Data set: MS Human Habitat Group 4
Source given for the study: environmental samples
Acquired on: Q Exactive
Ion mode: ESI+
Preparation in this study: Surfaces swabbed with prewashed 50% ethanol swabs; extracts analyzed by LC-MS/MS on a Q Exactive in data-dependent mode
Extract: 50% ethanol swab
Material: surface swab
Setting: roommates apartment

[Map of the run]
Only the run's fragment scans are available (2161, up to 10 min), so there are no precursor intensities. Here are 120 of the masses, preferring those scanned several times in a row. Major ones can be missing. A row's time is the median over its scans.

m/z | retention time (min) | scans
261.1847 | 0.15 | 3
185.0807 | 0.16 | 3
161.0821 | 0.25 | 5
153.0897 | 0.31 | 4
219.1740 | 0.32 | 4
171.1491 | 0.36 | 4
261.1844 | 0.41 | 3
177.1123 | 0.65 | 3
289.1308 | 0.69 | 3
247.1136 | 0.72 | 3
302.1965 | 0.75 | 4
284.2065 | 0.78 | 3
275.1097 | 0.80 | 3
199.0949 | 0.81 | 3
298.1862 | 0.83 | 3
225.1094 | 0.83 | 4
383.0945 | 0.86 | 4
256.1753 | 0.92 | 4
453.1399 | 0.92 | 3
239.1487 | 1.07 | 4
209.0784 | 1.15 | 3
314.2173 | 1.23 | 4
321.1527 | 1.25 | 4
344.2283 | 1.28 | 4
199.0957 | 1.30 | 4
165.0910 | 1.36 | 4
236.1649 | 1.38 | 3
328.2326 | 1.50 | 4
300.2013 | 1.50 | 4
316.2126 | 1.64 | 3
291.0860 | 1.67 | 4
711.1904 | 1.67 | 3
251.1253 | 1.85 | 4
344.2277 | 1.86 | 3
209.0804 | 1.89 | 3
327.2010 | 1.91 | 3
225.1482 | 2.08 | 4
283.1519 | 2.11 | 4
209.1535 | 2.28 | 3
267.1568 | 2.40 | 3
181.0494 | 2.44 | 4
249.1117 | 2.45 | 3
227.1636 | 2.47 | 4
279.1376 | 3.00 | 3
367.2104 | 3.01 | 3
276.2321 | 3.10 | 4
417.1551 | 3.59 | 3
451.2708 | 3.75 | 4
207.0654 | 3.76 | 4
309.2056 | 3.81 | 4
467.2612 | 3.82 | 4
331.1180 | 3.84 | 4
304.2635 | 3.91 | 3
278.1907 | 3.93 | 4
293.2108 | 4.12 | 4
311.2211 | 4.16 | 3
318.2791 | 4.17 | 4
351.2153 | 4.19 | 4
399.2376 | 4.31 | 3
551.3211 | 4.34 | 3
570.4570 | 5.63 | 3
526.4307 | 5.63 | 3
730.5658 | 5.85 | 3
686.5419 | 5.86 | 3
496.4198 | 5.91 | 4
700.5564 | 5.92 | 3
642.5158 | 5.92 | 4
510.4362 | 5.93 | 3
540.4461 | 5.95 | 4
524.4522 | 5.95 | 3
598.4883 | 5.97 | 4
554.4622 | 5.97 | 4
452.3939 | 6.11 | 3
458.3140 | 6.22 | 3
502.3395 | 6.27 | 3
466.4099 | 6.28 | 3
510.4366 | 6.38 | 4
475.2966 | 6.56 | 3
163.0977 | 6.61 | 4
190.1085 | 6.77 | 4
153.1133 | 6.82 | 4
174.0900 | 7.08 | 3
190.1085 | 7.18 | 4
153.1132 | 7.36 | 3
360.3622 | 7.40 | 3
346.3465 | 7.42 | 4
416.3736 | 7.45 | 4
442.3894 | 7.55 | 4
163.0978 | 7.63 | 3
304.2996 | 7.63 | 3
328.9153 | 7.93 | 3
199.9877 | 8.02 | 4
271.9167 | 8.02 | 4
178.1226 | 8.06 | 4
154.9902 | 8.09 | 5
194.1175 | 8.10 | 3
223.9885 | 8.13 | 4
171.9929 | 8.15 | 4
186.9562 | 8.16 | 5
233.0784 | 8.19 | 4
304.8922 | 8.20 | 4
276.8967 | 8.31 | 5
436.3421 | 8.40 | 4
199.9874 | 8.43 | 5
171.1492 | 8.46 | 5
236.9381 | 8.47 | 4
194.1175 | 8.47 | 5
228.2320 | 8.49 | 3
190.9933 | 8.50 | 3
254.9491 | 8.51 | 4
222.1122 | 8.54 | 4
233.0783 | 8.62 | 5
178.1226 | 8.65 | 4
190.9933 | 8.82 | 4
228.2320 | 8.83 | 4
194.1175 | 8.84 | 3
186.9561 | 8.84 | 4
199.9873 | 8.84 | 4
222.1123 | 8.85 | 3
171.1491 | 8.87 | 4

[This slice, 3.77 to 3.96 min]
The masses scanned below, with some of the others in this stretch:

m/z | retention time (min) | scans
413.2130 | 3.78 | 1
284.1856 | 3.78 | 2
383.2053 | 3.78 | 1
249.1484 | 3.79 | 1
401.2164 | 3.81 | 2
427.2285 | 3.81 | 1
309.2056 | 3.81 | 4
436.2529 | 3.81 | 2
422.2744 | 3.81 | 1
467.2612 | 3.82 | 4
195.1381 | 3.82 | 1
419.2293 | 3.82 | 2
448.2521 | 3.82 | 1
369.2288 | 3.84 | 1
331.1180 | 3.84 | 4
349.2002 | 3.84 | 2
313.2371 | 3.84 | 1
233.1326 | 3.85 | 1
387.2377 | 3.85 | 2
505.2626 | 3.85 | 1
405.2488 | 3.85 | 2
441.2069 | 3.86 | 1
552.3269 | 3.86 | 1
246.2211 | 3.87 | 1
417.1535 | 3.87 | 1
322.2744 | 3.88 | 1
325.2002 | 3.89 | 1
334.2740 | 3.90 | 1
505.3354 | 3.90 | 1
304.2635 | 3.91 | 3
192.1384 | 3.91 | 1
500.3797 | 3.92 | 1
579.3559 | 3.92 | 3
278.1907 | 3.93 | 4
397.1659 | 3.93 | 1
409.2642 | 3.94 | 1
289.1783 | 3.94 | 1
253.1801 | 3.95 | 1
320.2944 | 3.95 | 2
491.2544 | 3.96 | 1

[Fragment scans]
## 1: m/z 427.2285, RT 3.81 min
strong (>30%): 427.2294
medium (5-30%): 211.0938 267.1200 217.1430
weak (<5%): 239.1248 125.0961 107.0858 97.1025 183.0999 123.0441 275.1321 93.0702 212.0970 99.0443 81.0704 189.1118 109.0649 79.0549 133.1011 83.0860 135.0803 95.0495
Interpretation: Ion formula probably C20H36NaO8+.
Assigned peaks:
  79.0549 C6H7+
  81.0704 C6H9+
  83.0860 C6H11+
  93.0702 C7H9+
  95.0495 C6H7O+
  99.0443 C5H7O2+
  107.0858 C8H11+
  109.0649 C7H9O+
  123.0441 C7H7O2+
  125.0961 C8H13O+
  135.0803 C9H11O+
  183.0999 C8H16NaO3+
  189.1118 C9H17O4+
  211.0938 C9H16NaO4+
  217.1430 C11H21O4+
  239.1248 C11H20NaO4+ (C9H16O4 lost)
  267.1200 C12H20NaO5+ (C8H16O3 lost)
  427.2294 C20H36NaO8+ (precursor)

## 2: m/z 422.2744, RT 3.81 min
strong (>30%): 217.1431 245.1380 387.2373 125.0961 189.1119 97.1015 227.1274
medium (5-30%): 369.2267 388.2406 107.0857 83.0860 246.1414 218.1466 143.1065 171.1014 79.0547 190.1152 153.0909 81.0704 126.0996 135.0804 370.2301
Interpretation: Ion formula probably C20H40NO8+.
Assigned peaks:
  79.0547 C6H7+
  81.0704 C6H9+
  83.0860 C6H11+
  97.1015 C7H13+
  107.0857 C8H11+
  125.0961 C8H13O+
  135.0804 C9H11O+
  143.1065 C8H15O2+
  153.0909 C9H13O2+
  171.1014 C9H15O3+
  189.1119 C9H17O4+
  217.1431 C11H21O4+
  227.1274 C12H19O4+
  245.1380 C12H21O5+ (C8H19NO3 lost)
  369.2267 C20H33O6+ (2 H2O + NH3 lost)
  387.2373 C20H35O7+ (H2O + NH3 lost)

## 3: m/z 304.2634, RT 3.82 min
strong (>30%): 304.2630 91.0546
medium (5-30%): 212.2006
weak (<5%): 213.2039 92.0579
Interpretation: Composition C20H34NO+; not identified further. Estimated probability 1.00. Class: Benzene and substituted derivatives.
Assigned peaks:
  91.0546 C7H7+
  212.2006 C13H26NO+ (C7H8 lost)
  304.2630 C20H34NO+ (precursor)

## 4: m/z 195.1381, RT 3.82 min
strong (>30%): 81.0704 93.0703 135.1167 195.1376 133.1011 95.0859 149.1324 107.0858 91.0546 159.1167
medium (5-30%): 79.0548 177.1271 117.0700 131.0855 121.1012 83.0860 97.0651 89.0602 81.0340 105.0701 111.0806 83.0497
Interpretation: Composition C12H19O2+; not identified further. Estimated probability 1.00.
Assigned peaks:
  79.0548 C6H7+ (C6H12O2 lost)
  81.0340 C5H5O+ (C7H14O lost)
  81.0704 C6H9+ (C6H10O2 lost)
  83.0497 C5H7O+ (C7H12O lost)
  83.0860 C6H11+ (C6H8O2 lost)
  91.0546 C7H7+ (C5H12O2 lost)
  93.0703 C7H9+ (C5H10O2 lost)
  95.0859 C7H11+ (C5H8O2 lost)
  97.0651 C6H9O+ (C6H10O lost)
  105.0701 C8H9+ (C4H10O2 lost)
  107.0858 C8H11+ (C4H8O2 lost)
  111.0806 C7H11O+ (C5H8O lost)
  117.0700 C9H9+
  121.1012 C9H13+ (C3H6O2 lost)
  131.0855 C10H11+
  135.1167 C10H15+ (C2H4O2 lost)
  149.1324 C11H17+ (CH2O2 lost)
  159.1167 C12H15+ (2 H2O lost)
  177.1271 C12H17O+ (H2O lost)
  195.1376 C12H19O2+ (precursor)

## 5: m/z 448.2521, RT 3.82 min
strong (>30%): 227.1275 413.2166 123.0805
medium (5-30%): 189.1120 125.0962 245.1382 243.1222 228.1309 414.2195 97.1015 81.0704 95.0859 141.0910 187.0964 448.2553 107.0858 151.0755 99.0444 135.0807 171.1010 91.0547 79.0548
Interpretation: Ion formula probably C21H38NO9+.
Assigned peaks:
  79.0548 C6H7+
  81.0704 C6H9+
  91.0547 C7H7+
  95.0859 C7H11+
  97.1015 C7H13+
  99.0444 C5H7O2+
  107.0858 C8H11+
  123.0805 C8H11O+
  125.0962 C8H13O+
  135.0807 C9H11O+
  141.0910 C8H13O2+
  151.0755 C9H11O2+
  171.1010 C9H15O3+
  187.0964 C9H15O4+
  189.1120 C9H17O4+
  227.1275 C12H19O4+
  243.1222 C12H19O5+
  245.1382 C12H21O5+
  413.2166 C21H33O8+ (H2O + NH3 lost)
  448.2553 C21H38NO9+ (precursor)

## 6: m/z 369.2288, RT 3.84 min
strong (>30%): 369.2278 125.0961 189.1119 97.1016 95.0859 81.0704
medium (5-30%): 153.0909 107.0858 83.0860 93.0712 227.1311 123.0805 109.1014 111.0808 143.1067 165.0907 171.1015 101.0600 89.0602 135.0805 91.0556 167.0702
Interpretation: Composition C20H33O6+; not identified further. Estimated probability 1.00.
Assigned peaks:
  81.0704 C6H9+
  83.0860 C6H11+
  89.0602 C4H9O2+
  95.0859 C7H11+
  97.1016 C7H13+
  101.0600 C5H9O2+
  107.0858 C8H11+
  109.1014 C8H13+
  111.0808 C7H11O+
  123.0805 C8H11O+
  125.0961 C8H13O+
  135.0805 C9H11O+
  143.1067 C8H15O2+
  153.0909 C9H13O2+
  165.0907 C10H13O2+
  167.0702 C9H11O3+
  171.1015 C9H15O3+ (C11H18O3 lost)
  189.1119 C9H17O4+ (C11H16O2 lost)
  369.2278 C20H33O6+ (precursor)

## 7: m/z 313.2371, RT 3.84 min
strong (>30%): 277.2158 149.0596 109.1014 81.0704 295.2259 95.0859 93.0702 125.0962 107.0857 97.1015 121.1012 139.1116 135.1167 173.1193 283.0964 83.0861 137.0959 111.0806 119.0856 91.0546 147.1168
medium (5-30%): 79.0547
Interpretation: Composition C18H33O4+; not identified further. Estimated probability 1.00.
Assigned peaks:
  79.0547 C6H7+
  81.0704 C6H9+
  83.0861 C6H11+
  91.0546 C7H7+
  93.0702 C7H9+
  95.0859 C7H11+
  97.1015 C7H13+
  107.0857 C8H11+
  109.1014 C8H13+
  111.0806 C7H11O+
  119.0856 C9H11+
  121.1012 C9H13+ (C9H20O4 lost)
  125.0962 C8H13O+ (C10H20O3 lost)
  135.1167 C10H15+ (C8H18O4 lost)
  137.0959 C9H13O+ (C9H20O3 lost)
  139.1116 C9H15O+ (C9H18O3 lost)
  147.1168 C11H15+
  149.0596 C9H9O2+
  277.2158 C18H29O2+ (2 H2O lost)

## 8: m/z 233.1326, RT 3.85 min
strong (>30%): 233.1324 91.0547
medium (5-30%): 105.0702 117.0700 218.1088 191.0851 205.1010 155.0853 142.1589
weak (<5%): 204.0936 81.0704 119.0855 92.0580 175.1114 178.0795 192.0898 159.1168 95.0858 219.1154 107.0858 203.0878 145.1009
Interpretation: Composition C18H17+; not identified further. Estimated probability 1.00.
Assigned peaks:
  81.0704 C6H9+ (C12H8 lost)
  91.0547 C7H7+ (C11H10 lost)
  95.0858 C7H11+ (C11H6 lost)
  105.0702 C8H9+ (C10H8 lost)
  107.0858 C8H11+ (C10H6 lost)
  117.0700 C9H9+ (C9H8 lost)
  119.0855 C9H11+ (C9H6 lost)
  145.1009 C11H13+ (C7H4 lost)
  155.0853 C12H11+ (C6H6 lost)
  191.0851 C15H11+ (C3H6 lost)
  205.1010 C16H13+ (C2H4 lost)
  218.1088 C17H14+•
  233.1324 C18H17+ (precursor)

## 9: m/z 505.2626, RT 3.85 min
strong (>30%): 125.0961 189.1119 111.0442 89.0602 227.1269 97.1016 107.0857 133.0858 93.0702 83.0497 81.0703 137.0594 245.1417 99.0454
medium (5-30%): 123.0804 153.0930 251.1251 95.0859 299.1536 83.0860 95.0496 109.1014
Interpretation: Ion formula probably C22H42NaO11+. This spectrum alone may not be enough to confirm it. Estimated probability 0.52.
Structure candidates for C22H42O11 [M+Na]+, most likely first:
  21% C=CCOCCOCCOCCOCCOCCOCCOCCOCCOCCC(=O)O
  3% O=C(O)CCOCCOCCOCCOCCOCCOCCOCCOC1CCCCO1
  76% not listed
Assigned peaks:
  81.0703 C6H9+
  83.0497 C5H7O+
  83.0860 C6H11+
  89.0602 C4H9O2+
  93.0702 C7H9+
  95.0496 C6H7O+
  95.0859 C7H11+
  97.1016 C7H13+
  107.0857 C8H11+
  109.1014 C8H13+
  111.0442 C6H7O2+
  123.0804 C8H11O+
  125.0961 C8H13O+
  137.0594 C8H9O2+
  189.1119 C9H17O4+
  251.1251 C12H20NaO4+

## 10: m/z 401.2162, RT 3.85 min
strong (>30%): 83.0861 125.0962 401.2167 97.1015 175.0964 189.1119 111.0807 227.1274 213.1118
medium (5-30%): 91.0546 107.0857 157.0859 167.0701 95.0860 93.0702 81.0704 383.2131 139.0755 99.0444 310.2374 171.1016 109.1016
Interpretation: Composition C20H33O8+; not identified further. This ion alone may not settle the call. Estimated probability 0.93.
Assigned peaks:
  81.0704 C6H9+
  83.0861 C6H11+
  91.0546 C7H7+
  93.0702 C7H9+
  95.0860 C7H11+
  97.1015 C7H13+
  99.0444 C5H7O2+
  107.0857 C8H11+
  109.1016 C8H13+
  111.0807 C7H11O+
  125.0962 C8H13O+
  139.0755 C8H11O2+
  157.0859 C8H13O3+
  167.0701 C9H11O3+
  171.1016 C9H15O3+
  175.0964 C8H15O4+
  189.1119 C9H17O4+
  213.1118 C11H17O4+ (C9H16O4 lost)
  227.1274 C12H19O4+ (C8H14O4 lost)
  401.2167 C20H33O8+ (precursor)

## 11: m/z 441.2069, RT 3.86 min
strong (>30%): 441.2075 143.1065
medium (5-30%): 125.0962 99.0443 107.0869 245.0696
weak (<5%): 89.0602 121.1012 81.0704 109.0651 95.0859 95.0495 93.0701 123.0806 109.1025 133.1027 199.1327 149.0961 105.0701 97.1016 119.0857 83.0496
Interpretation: Ion formula probably C20H34NaO9+.
Assigned peaks:
  81.0704 C6H9+
  83.0496 C5H7O+
  89.0602 C4H9O2+
  93.0701 C7H9+
  95.0495 C6H7O+
  95.0859 C7H11+
  97.1016 C7H13+
  99.0443 C5H7O2+
  105.0701 C8H9+
  109.0651 C7H9O+
  119.0857 C9H11+
  121.1012 C9H13+
  123.0806 C8H11O+
  125.0962 C8H13O+
  143.1065 C8H15O2+
  149.0961 C10H13O+
  199.1327 C11H19O3+
  441.2075 C20H34NaO9+ (precursor)

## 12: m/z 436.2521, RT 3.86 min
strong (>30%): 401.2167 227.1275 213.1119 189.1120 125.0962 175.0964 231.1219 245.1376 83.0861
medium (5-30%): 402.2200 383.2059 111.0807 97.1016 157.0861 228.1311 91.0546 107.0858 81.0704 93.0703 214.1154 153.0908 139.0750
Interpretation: Ion formula probably C20H38NO9+.
Assigned peaks:
  81.0704 C6H9+
  83.0861 C6H11+
  91.0546 C7H7+
  93.0703 C7H9+
  97.1016 C7H13+
  107.0858 C8H11+
  111.0807 C7H11O+
  125.0962 C8H13O+
  139.0750 C8H11O2+
  153.0908 C9H13O2+
  157.0861 C8H13O3+
  175.0964 C8H15O4+
  189.1120 C9H17O4+
  213.1119 C11H17O4+
  227.1275 C12H19O4+
  383.2059 C20H31O7+ (2 H2O + NH3 lost)
  401.2167 C20H33O8+ (H2O + NH3 lost)

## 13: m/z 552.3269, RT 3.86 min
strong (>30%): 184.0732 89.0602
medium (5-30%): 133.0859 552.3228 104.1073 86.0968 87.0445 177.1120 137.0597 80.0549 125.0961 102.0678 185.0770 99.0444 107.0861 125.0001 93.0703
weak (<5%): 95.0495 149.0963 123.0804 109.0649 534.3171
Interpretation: Tentative formulas, best first: C28H46N3O8+, score 0.61; C26H51NO9P+, score 0.38. If right, neutral C28H45N3O8, [M+H]+. Assuming C28H46N3O8+: fragments: 534.3171 C28H44N3O7+, 149.0963 C10H13O+, 137.0597 C8H9O2+, 125.0961 C8H13O+, 123.0804 C8H11O+, 109.0649 C7H9O+, 107.0861 C8H11+, 104.1073 C5H14NO+, 99.0444 C5H7O2+, 95.0495 C6H7O+, 93.0703 C7H9+, 87.0445 C4H7O2+, 86.0968 C5H12N+.

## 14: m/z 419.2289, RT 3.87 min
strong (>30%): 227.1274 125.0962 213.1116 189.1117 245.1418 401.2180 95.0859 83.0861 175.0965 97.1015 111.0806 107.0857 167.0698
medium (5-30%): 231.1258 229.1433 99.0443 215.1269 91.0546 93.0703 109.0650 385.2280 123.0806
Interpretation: Tentative formulas, best first: C21H31N4O5+, score 0.41. Fragments with one fitting formula: 125.0962 C8H13O+, 123.0806 C8H11O+, 111.0806 C7H11O+, 109.0650 C7H9O+, 107.0857 C8H11+, 99.0443 C5H7O2+, 97.1015 C7H13+, 95.0859 C7H11+, 93.0703 C7H9+, 91.0546 C7H7+, 83.0861 C6H11+. Possible markers: 91.0546 (benzyl or tropylium).

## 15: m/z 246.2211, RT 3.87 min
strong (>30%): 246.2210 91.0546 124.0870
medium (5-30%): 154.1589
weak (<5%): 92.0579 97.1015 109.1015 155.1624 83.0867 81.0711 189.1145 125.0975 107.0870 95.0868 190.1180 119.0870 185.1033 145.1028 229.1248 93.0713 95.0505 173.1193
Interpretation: Fragments with one fitting formula: 154.1589 C10H20N+, 109.1015 C8H13+, 97.1015 C7H13+, 91.0546 C7H7+. Possible markers: 91.0546 (benzyl or tropylium).

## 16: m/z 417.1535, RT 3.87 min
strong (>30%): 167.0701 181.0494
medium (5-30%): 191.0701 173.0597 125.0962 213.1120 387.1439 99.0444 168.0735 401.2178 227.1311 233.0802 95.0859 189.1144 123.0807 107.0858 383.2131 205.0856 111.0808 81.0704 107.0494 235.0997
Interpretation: Ion formula probably C22H25O8+. This scan alone may not settle the call. Estimated probability 0.84.
Assigned peaks:
  81.0704 C6H9+
  95.0859 C7H11+
  99.0444 C5H7O2+
  107.0494 C7H7O+
  107.0858 C8H11+
  111.0808 C7H11O+
  123.0807 C8H11O+
  125.0962 C8H13O+
  167.0701 C9H11O3+
  173.0597 C11H9O2+
  181.0494 C9H9O4+
  191.0701 C11H11O3+
  205.0856 C12H13O3+
  213.1120 C11H17O4+
  233.0802 C13H13O4+ (C9H12O4 lost)
  387.1439 C21H23O7+ (CH2O lost)

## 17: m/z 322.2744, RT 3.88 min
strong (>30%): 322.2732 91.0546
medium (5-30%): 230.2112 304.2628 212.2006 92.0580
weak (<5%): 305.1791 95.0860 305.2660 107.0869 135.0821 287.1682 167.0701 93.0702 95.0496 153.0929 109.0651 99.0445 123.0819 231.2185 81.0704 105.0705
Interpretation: Composition C20H36NO2+; not identified further. Estimated probability 0.99.
Structure candidates for C20H35NO2 [M+H]+, most likely first:
  10% rosiptor, C=C1CCC2C(CN)C(C3(C)CCC(O)CC3CO)CCC12C
  90% not listed
Assigned peaks:
  81.0704 C6H9+
  91.0546 C7H7+
  93.0702 C7H9+
  95.0496 C6H7O+
  95.0860 C7H11+
  99.0445 C5H7O2+
  105.0705 C8H9+
  109.0651 C7H9O+
  212.2006 C13H26NO+ (C7H10O lost)
  230.2112 C13H28NO2+ (C7H8 lost)
  304.2628 C20H34NO+ (H2O lost)
  322.2732 C20H36NO2+ (precursor)

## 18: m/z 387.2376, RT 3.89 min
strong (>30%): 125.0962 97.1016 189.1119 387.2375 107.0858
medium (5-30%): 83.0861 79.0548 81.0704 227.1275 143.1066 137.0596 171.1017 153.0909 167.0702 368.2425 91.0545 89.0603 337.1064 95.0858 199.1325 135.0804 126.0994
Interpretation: Composition C20H35O7+; not identified further. Estimated probability 0.97.
Assigned peaks:
  79.0548 C6H7+
  81.0704 C6H9+
  83.0861 C6H11+
  89.0603 C4H9O2+
  91.0545 C7H7+
  95.0858 C7H11+
  97.1016 C7H13+
  107.0858 C8H11+
  125.0962 C8H13O+
  135.0804 C9H11O+
  137.0596 C8H9O2+
  143.1066 C8H15O2+
  153.0909 C9H13O2+
  167.0702 C9H11O3+
  171.1017 C9H15O3+
  189.1119 C9H17O4+ (C11H18O3 lost)
  199.1325 C11H19O3+ (C9H16O4 lost)
  227.1275 C12H19O4+ (C8H16O3 lost)
  387.2375 C20H35O7+ (precursor)

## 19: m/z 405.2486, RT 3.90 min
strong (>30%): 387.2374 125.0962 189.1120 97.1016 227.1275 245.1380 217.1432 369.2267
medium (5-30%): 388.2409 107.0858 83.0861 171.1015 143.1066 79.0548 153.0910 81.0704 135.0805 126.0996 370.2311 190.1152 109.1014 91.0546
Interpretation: Ion formula probably C20H37O8+.
Assigned peaks:
  79.0548 C6H7+
  81.0704 C6H9+
  83.0861 C6H11+
  91.0546 C7H7+
  97.1016 C7H13+
  107.0858 C8H11+
  109.1014 C8H13+
  125.0962 C8H13O+
  135.0805 C9H11O+
  143.1066 C8H15O2+
  153.0910 C9H13O2+
  171.1015 C9H15O3+
  189.1120 C9H17O4+
  217.1432 C11H21O4+ (C9H16O4 lost)
  227.1275 C12H19O4+ (C8H18O4 lost)
  245.1380 C12H21O5+ (C8H16O3 lost)
  369.2267 C20H33O6+ (2 H2O lost)
  387.2374 C20H35O7+ (H2O lost)

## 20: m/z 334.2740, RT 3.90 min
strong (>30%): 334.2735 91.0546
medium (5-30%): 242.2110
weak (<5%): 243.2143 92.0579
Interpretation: C21H36NO2+; most likely C21H36NO2 as [M]+. No structure assigned. Estimated probability 0.94.
Structure candidates for C21H36NO2 [M]+, most likely first:
  15% C[N+](C)(CCCCCCCCCCCC(=O)O)Cc1ccccc1 (in silico)
  5% benzyl-(2-decoxy-2-oxoethyl)-dimethylazanium, CCCCCCCCCCOC(=O)C[N+](C)(C)Cc1ccccc1
  80% not listed
Assigned peaks:
  91.0546 C7H7+
  242.2110 C14H28NO2+ (C7H8 lost)
  334.2735 C21H36NO2+ (precursor)

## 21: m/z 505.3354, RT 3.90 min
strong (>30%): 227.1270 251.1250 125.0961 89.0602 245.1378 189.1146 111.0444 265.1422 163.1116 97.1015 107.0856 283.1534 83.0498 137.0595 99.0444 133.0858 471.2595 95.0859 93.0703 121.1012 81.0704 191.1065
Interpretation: Fragments with one fitting formula: 125.0961 C8H13O+, 121.1012 C9H13+, 111.0444 C6H7O2+, 107.0856 C8H11+, 99.0444 C5H7O2+, 97.1015 C7H13+, 95.0859 C7H11+, 93.0703 C7H9+, 89.0602 C4H9O2+, 83.0498 C5H7O+, 81.0704 C6H9+. Possible markers: 89.0602 (polyethylene glycol unit).

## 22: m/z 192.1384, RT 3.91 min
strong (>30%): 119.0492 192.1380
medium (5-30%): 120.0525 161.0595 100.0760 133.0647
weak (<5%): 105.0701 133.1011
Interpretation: Composition C12H18NO+; not identified further. Estimated probability 1.00.
Assigned peaks:
  100.0760 C5H10NO+ (C7H8 lost)
  105.0701 C8H9+ (C4H9NO lost)
  119.0492 C8H7O+ (C4H11N lost)
  133.0647 C9H9O+ (C3H9N lost)
  192.1380 C12H18NO+ (precursor)

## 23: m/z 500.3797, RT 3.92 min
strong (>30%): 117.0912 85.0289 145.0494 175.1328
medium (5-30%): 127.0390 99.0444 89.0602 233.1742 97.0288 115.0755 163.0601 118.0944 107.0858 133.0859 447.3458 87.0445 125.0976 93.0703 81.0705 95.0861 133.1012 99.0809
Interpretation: [M+NH4]+ of C24H50O9; a weak lead is PPG (8), CC(O)COC(C)COC(C)COC(C)COC(C)COC(C)COC(C)COC(C)CO or something close to it. Estimated probability 0.55. Class: Organooxygen compounds.
Structure candidates for C24H50O9 [M+NH4]+, most likely first:
  18% PPG (8), CC(O)COC(C)COC(C)COC(C)COC(C)COC(C)COC(C)COC(C)CO
  4% OCCCOCCCOCCCOCCCOCCCOCCCOCCCOCCCO
  78% not listed
Assigned peaks:
  81.0705 C6H9+
  85.0289 C4H5O2+
  87.0445 C4H7O2+
  89.0602 C4H9O2+
  93.0703 C7H9+
  95.0861 C7H11+
  97.0288 C5H5O2+
  99.0444 C5H7O2+
  99.0809 C6H11O+
  107.0858 C8H11+
  115.0755 C6H11O2+
  117.0912 C6H13O2+
  127.0390 C6H7O3+
  145.0494 C6H9O4+
  163.0601 C6H11O5+
  175.1328 C9H19O3+
  233.1742 C12H25O4+

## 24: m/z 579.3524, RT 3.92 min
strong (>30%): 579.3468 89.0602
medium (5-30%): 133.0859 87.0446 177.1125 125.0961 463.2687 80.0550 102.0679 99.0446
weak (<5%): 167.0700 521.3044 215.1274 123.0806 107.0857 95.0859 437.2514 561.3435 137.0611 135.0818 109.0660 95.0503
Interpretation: Fragments with one fitting formula: 125.0961 C8H13O+, 123.0806 C8H11O+, 107.0857 C8H11+, 99.0446 C5H7O2+, 95.0859 C7H11+, 89.0602 C4H9O2+, 87.0446 C4H7O2+. Possible markers: 89.0602 (polyethylene glycol unit).

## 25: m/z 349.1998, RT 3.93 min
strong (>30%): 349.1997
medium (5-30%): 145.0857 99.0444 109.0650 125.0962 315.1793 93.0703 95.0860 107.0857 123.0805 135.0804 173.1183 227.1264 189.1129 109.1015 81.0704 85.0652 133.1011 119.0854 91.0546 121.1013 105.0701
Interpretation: Composition C20H29O5+; not identified further. This scan alone may not settle the call. Estimated probability 0.90.
Assigned peaks:
  81.0704 C6H9+
  85.0652 C5H9O+
  91.0546 C7H7+
  93.0703 C7H9+
  95.0860 C7H11+
  99.0444 C5H7O2+
  105.0701 C8H9+
  107.0857 C8H11+
  109.0650 C7H9O+
  109.1015 C8H13+
  119.0854 C9H11+
  121.1013 C9H13+
  123.0805 C8H11O+
  125.0962 C8H13O+
  135.0804 C9H11O+
  145.0857 C7H13O3+
  173.1183 C9H17O3+ (C11H12O2 lost)
  189.1129 C9H17O4+ (C11H12O lost)
  349.1997 C20H29O5+ (precursor)

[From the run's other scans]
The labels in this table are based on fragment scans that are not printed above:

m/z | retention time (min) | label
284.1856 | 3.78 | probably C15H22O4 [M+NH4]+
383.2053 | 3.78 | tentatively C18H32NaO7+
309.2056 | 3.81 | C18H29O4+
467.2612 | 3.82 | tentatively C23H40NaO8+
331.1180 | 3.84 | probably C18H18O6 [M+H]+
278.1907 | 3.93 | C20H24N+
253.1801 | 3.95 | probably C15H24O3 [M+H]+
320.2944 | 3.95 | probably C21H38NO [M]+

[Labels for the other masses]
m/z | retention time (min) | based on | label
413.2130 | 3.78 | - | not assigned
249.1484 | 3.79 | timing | probably [M+H-H2O]+ of the molecule that gives 284.1856 (C15H22O4)
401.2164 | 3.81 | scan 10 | probably C20H33O8+
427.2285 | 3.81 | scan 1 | tentatively C20H36NaO8+
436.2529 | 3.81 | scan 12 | tentatively C20H38NO9+
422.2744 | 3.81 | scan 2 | tentatively C20H40NO8+
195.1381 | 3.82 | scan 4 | C12H19O2+
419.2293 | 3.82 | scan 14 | not assigned
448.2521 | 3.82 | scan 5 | tentatively C21H38NO9+
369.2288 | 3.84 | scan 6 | C20H33O6+
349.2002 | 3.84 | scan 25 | probably C20H29O5+
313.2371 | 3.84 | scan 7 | C18H33O4+
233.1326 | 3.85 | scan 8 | C18H17+
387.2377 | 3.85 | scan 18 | C20H35O7+
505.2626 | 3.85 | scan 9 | tentatively C22H42NaO11+
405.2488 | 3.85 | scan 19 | tentatively C20H37O8+
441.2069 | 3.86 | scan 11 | tentatively C20H34NaO9+
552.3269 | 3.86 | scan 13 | not assigned
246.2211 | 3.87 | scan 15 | not assigned
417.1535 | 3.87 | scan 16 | tentatively C22H25O8+
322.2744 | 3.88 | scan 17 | C20H36NO2+
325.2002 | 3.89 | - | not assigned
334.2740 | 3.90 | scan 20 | probably C21H36NO2 [M]+
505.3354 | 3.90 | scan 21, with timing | probably [M+Na]+ of the molecule that gives 500.3797 (tentatively PPG (8) or an isomer), usually a lab contaminant
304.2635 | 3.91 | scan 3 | C20H34NO+
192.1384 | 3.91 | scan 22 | C12H18NO+
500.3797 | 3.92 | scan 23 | tentatively PPG (8) or an isomer, C24H50O9 [M+NH4]+, usually a lab contaminant
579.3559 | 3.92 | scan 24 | not assigned
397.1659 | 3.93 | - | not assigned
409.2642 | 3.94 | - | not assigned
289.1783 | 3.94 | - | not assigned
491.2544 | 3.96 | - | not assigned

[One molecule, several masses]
- At 3.78 min, 2 masses probably come from one molecule, C15H22O4: 284.1856 [M+NH4]+ and 249.1484 [M+H-H2O]+.
- At 3.92 min, 2 masses probably come from one molecule, tentatively PPG (8) or an isomer (C24H50O9), usually a lab contaminant: 500.3797 [M+NH4]+ and 505.3354 [M+Na]+.